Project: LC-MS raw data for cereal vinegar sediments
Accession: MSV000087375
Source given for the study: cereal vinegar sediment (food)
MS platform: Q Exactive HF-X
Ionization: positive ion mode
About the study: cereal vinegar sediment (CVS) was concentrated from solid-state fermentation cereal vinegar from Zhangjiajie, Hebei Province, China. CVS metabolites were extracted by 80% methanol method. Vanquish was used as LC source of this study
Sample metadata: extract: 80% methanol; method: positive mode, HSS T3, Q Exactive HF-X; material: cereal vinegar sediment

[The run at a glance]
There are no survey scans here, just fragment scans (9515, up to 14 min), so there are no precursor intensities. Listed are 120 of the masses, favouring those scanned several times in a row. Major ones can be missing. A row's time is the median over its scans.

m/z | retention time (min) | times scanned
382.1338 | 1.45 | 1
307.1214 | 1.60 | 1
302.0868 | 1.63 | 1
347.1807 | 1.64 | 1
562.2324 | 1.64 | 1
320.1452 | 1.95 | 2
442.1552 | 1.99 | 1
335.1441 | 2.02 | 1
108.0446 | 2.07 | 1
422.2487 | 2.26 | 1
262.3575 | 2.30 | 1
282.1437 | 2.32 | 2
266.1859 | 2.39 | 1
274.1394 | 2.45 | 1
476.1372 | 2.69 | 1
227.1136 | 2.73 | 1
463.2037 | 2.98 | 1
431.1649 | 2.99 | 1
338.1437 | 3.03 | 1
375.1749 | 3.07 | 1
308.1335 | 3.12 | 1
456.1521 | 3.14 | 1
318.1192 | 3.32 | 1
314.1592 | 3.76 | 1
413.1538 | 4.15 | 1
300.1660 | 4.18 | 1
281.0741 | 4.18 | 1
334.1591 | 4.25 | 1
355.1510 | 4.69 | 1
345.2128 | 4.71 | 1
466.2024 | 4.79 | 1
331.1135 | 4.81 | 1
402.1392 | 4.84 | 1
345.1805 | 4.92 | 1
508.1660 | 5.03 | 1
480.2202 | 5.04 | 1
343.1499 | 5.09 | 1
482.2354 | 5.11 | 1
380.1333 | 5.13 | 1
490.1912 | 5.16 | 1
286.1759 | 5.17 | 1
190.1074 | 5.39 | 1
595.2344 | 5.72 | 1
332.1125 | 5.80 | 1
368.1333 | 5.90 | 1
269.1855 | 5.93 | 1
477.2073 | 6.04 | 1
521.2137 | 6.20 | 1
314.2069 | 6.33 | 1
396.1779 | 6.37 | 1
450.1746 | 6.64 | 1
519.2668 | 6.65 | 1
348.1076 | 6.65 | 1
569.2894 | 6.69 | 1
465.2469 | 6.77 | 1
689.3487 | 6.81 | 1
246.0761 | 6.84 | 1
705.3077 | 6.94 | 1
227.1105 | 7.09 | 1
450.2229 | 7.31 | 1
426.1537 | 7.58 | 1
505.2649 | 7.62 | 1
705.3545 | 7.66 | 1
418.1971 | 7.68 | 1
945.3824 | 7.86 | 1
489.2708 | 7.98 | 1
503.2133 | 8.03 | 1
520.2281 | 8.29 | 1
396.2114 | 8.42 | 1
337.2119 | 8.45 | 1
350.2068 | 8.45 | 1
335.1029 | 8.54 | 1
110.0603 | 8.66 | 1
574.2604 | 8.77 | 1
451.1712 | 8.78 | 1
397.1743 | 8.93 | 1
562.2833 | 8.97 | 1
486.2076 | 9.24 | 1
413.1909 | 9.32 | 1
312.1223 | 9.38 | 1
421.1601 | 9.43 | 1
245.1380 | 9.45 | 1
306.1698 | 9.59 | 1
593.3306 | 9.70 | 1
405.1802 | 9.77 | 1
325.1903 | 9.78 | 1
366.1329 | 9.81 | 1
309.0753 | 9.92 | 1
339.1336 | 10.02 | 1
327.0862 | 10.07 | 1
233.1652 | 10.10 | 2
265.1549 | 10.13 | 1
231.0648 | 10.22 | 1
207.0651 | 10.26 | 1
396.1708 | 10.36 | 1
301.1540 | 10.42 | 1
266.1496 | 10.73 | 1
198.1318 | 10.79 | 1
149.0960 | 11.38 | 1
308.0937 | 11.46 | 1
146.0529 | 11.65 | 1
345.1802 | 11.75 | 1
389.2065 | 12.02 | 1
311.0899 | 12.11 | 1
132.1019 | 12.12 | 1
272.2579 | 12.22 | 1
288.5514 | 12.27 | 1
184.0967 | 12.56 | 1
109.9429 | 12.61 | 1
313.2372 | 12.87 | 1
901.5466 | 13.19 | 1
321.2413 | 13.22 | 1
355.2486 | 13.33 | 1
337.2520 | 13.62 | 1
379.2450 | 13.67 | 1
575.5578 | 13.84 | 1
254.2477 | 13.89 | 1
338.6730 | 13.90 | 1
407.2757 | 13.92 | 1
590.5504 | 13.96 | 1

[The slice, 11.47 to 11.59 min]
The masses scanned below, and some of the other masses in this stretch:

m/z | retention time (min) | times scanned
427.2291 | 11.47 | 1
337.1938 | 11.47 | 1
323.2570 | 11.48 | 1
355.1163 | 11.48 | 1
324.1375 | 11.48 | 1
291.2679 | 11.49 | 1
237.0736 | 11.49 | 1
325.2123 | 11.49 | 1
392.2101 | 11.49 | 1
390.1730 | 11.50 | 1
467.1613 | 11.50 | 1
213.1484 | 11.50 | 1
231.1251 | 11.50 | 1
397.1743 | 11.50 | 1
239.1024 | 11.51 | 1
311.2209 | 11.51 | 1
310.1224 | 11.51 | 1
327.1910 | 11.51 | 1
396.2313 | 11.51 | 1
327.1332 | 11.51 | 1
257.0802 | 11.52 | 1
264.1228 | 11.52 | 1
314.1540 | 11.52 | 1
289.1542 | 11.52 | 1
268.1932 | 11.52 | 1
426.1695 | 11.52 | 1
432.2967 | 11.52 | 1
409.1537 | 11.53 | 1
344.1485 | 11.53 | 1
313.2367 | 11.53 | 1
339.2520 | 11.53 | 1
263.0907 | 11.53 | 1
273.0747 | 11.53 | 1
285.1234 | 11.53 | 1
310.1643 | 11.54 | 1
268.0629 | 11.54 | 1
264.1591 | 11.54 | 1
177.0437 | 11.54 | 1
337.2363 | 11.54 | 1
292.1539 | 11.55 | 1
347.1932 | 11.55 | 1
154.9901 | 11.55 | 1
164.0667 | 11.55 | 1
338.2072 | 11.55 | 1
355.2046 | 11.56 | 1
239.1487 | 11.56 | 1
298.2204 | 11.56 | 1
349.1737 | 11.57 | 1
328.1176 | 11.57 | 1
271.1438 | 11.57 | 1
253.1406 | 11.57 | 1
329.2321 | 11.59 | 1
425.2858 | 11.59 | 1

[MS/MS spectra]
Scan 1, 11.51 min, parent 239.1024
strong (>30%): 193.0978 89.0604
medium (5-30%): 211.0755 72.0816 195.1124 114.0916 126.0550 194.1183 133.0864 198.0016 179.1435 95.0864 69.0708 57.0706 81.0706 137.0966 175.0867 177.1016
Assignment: Assigned product ions: 193.0978 C10H13N2O2+, 126.0550 C6H8NO2+, 114.0916 C6H12NO+, 95.0864 C7H11+, 89.0604 C4H9O2+, 72.0816 C4H10N+. Likely formula C11H14N2O4 ([M+H]+, ion C11H15N2O4+). Class: Carboxylic acids and derivatives.

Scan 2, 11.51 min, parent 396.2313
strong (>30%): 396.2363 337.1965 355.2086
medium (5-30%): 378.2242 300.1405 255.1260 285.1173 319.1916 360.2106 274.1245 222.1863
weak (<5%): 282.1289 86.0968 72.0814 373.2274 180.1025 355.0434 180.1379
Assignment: Assigned product ions: 378.2242 C28H28N+, 355.2086 C26H27O+, 337.1965 C26H25+. Ion C28H30NO+; neutral C28H29NO, RDBE 15; structure open.

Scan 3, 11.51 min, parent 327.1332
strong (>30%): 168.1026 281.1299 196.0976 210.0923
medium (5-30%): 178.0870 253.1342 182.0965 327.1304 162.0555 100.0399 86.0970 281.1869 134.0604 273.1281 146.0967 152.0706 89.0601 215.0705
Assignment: Tentative composition C18H19N2O4+. This scan alone may not settle the call.

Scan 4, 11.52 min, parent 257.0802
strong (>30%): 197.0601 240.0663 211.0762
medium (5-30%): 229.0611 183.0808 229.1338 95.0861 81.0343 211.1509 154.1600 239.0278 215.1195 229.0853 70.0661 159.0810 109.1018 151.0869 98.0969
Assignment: Assigned product ions: 211.0762 C14H11O2+, 197.0601 C13H9O2+, 183.0808 C13H11O+, 159.0810 C11H11O+, 81.0343 C5H5O+. Tentative composition C15H13O4+.

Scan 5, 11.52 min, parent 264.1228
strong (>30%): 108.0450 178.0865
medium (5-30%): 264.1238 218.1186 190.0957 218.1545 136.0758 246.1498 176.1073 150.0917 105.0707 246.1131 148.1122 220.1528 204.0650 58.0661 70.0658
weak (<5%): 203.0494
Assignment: Fragments: 218.1186 C13H16NO2+, 178.0865 C10H12NO2+, 136.0758 C8H10NO+, 108.0450 C6H6NO+. Likely formula C14H17NO4 ([M+H]+, ion C14H18NO4+).

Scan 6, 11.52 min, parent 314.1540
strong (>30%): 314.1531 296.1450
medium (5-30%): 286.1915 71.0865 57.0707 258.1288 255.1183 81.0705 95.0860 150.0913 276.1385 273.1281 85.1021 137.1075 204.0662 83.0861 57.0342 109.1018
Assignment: Neutral losses: H2O to 296.1450. Low-mass fragments fit 137.1075 C8H13N2+, 95.0860 C7H11+, 85.1021 C6H13+, 81.0705 C6H9+, 57.0707 C4H9+.

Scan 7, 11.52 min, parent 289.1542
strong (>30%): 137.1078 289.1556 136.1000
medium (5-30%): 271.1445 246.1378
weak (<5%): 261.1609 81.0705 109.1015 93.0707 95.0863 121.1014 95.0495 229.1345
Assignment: Assigned ions: 271.1445 C16H19N2O2+, 261.1609 C15H21N2O2+, 137.1078 C8H13N2+, 81.0705 C6H9+. Tentative composition C16H21N2O3+.

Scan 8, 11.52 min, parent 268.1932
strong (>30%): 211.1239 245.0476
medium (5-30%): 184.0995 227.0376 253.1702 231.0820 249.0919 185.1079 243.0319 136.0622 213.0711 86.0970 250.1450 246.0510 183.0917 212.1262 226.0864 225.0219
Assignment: Low-mass fragments fit 86.0970 C5H12N+.

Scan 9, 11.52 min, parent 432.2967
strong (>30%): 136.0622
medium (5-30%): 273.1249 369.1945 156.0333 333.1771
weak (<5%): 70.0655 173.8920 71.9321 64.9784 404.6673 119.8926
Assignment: Formula candidates: C23H38N5O3+, score 0.11. Low-mass fragments fit 136.0622 C5H6N5+.

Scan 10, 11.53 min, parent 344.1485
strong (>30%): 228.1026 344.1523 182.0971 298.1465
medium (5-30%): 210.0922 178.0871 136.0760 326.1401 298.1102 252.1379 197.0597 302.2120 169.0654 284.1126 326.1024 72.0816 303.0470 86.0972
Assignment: Tentative composition C19H22NO5+. This scan alone may not settle the call.

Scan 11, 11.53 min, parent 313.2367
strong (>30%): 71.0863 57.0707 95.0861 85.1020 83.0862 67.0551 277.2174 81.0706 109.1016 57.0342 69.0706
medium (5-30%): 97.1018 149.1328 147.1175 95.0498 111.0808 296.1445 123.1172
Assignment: Fragments: 95.0861 C7H11+, 71.0863 C5H11+, 57.0707 C4H9+. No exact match. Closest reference: 8-hydroxy-8-(3-octyloxiran-2-yl)octanoic acid, CCCCCCCCC1OC1C(O)CCCCCCC(=O)O ([M+H-H2O]+ 297.2424), shifted by +15.9949 (+O). 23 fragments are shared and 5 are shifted. Ion formula C18H33O4+. The link is tentative.

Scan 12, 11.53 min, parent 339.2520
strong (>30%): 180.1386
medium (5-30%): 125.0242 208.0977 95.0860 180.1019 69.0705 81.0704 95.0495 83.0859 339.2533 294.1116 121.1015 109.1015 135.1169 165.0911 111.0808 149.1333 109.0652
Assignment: Tentative composition C20H35O4+. Another ion of the same compound would help confirm this.

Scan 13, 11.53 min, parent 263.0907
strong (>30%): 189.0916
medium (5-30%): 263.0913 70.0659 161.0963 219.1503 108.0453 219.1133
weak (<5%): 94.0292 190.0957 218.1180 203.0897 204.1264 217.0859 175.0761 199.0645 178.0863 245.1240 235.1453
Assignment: Neutral losses: C2H2O3 to 189.0916. Low-mass fragments fit 108.0453 C6H6NO+, 70.0659 C4H8N+.

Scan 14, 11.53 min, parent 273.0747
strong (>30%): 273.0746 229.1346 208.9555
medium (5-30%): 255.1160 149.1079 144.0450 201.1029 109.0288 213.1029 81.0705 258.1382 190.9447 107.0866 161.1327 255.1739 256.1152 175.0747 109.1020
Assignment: Tentative composition C15H13O5+. This scan alone may not settle the call.

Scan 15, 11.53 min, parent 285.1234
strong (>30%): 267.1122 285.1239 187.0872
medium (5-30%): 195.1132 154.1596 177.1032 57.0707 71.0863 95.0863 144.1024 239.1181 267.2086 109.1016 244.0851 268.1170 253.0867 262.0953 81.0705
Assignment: Fragment formulas: 187.0872 C11H11N2O+, 177.1032 C10H13N2O+. Tentative composition C16H17N2O3+.

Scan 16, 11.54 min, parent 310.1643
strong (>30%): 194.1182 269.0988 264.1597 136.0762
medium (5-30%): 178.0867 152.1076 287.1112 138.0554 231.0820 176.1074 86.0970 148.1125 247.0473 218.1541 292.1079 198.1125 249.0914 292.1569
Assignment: Peaks explained: 264.1597 C15H22NO3+, 194.1182 C11H16NO2+. Tentative composition C16H24NO5+.

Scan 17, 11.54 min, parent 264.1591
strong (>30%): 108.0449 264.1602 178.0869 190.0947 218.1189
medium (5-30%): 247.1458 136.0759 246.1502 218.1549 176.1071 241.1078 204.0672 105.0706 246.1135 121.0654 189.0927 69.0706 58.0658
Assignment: Assigned ions: 218.1189 C13H16NO2+, 178.0869 C10H12NO2+, 108.0449 C6H6NO+. Likely formula C15H21NO3 ([M+H]+, ion C15H22NO3+).

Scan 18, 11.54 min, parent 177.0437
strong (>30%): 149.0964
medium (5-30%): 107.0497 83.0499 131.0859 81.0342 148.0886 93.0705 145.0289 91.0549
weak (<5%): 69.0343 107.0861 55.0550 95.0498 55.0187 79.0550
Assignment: Low-mass fragments fit 107.0497 C7H7O+, 83.0499 C5H7O+, 81.0342 C5H5O+.

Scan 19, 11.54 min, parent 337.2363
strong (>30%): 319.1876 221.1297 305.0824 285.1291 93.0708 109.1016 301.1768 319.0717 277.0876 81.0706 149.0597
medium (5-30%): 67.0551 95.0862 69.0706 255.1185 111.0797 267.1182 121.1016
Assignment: Low-mass fragments fit 109.1016 C8H13+, 95.0862 C7H11+, 93.0708 C7H9+, 81.0706 C6H9+, 67.0551 C5H7+.

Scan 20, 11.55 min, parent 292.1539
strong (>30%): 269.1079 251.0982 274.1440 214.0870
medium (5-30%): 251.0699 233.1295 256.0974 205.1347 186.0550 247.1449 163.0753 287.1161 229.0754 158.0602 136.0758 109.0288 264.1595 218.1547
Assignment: Tentative composition C16H22NO4+. Another ion of the same compound would help confirm this. Much of the strong signal is not assigned to this ion.

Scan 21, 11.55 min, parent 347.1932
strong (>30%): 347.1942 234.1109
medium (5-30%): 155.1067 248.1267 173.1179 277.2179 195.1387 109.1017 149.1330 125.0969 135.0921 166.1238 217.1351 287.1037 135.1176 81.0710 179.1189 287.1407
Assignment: Fragment formulas: 248.1267 C12H19NNaO3+, 234.1109 C11H17NNaO3+, 155.1067 C9H15O2+. Tentative composition C17H28N2NaO4+.

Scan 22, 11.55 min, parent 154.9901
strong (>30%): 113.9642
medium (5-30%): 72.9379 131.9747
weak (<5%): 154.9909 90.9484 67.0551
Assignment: Likely inorganic or metal-containing ion.

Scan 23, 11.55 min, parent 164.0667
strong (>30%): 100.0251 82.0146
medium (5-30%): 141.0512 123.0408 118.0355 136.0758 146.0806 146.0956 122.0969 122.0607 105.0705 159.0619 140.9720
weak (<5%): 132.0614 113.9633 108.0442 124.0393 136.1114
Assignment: Low-mass fragments fit 105.0705 C8H9+.

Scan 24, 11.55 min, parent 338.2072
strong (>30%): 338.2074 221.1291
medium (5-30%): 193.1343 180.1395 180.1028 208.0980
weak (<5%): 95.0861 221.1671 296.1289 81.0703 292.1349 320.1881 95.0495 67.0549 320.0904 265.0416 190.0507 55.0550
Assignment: Assigned product ions: 221.1291 C12H17N2O2+, 193.1343 C11H17N2O+, 180.1395 C11H18NO+, 180.1028 C10H14NO2+. Tentative composition C17H28N3O4+.

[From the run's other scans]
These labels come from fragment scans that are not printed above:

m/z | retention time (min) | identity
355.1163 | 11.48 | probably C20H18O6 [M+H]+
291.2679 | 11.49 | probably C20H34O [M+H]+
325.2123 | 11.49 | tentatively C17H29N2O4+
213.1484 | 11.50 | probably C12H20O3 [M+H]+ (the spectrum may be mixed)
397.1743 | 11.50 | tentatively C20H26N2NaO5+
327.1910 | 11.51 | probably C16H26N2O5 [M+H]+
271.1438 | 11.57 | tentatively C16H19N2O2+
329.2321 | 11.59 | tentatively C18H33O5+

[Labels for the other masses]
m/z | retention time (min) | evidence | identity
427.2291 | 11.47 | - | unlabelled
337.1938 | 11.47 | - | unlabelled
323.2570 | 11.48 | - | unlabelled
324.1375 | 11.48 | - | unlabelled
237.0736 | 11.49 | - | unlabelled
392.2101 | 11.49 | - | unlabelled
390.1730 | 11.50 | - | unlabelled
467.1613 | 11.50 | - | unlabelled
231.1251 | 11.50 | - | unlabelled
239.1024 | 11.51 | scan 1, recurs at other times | probably C11H14N2O4 [M+H]+ (perhaps background, or a peak's tail)
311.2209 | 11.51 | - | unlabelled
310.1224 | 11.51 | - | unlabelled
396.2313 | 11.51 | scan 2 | C28H30NO+
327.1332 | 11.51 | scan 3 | tentatively C18H19N2O4+
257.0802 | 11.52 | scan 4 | tentatively C15H13O4+
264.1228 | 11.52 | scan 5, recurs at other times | probably C14H17NO4 [M+H]+ (perhaps background, or a peak's tail)
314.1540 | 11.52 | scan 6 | unlabelled
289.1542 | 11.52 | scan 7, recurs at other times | tentatively C16H21N2O3+ (perhaps background, or a peak's tail)
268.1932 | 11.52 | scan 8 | unlabelled
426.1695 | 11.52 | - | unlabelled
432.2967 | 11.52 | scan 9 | unlabelled
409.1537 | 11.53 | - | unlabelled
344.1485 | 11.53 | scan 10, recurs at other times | tentatively C19H22NO5+ (perhaps background, or a peak's tail)
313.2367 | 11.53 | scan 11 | C18H33O4+
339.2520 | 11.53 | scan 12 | tentatively C20H35O4+
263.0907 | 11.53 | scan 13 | unlabelled
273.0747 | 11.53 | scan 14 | tentatively C15H13O5+
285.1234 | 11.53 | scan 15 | tentatively C16H17N2O3+
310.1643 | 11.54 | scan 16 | tentatively C16H24NO5+
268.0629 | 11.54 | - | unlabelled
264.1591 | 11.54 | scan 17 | probably C15H21NO3 [M+H]+
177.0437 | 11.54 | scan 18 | unlabelled
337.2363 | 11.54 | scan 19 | unlabelled
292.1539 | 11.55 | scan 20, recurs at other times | tentatively C16H22NO4+ (the spectrum may be mixed) (perhaps background, or a peak's tail)
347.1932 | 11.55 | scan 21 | tentatively C17H28N2NaO4+
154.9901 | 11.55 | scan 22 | probably an inorganic or metal-containing ion
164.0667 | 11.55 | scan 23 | unlabelled
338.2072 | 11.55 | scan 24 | tentatively C17H28N3O4+
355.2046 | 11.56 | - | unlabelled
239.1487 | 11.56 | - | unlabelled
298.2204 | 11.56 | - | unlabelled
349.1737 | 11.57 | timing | probably [M+Na]+ of the molecule that gives 327.1910 (C16H26N2O5)
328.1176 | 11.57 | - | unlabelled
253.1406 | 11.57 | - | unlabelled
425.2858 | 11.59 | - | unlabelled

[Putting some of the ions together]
- At 11.51 min, 2 masses probably come from one molecule, C16H26N2O5: 327.1910 [M+H]+ and 349.1737 [M+Na]+.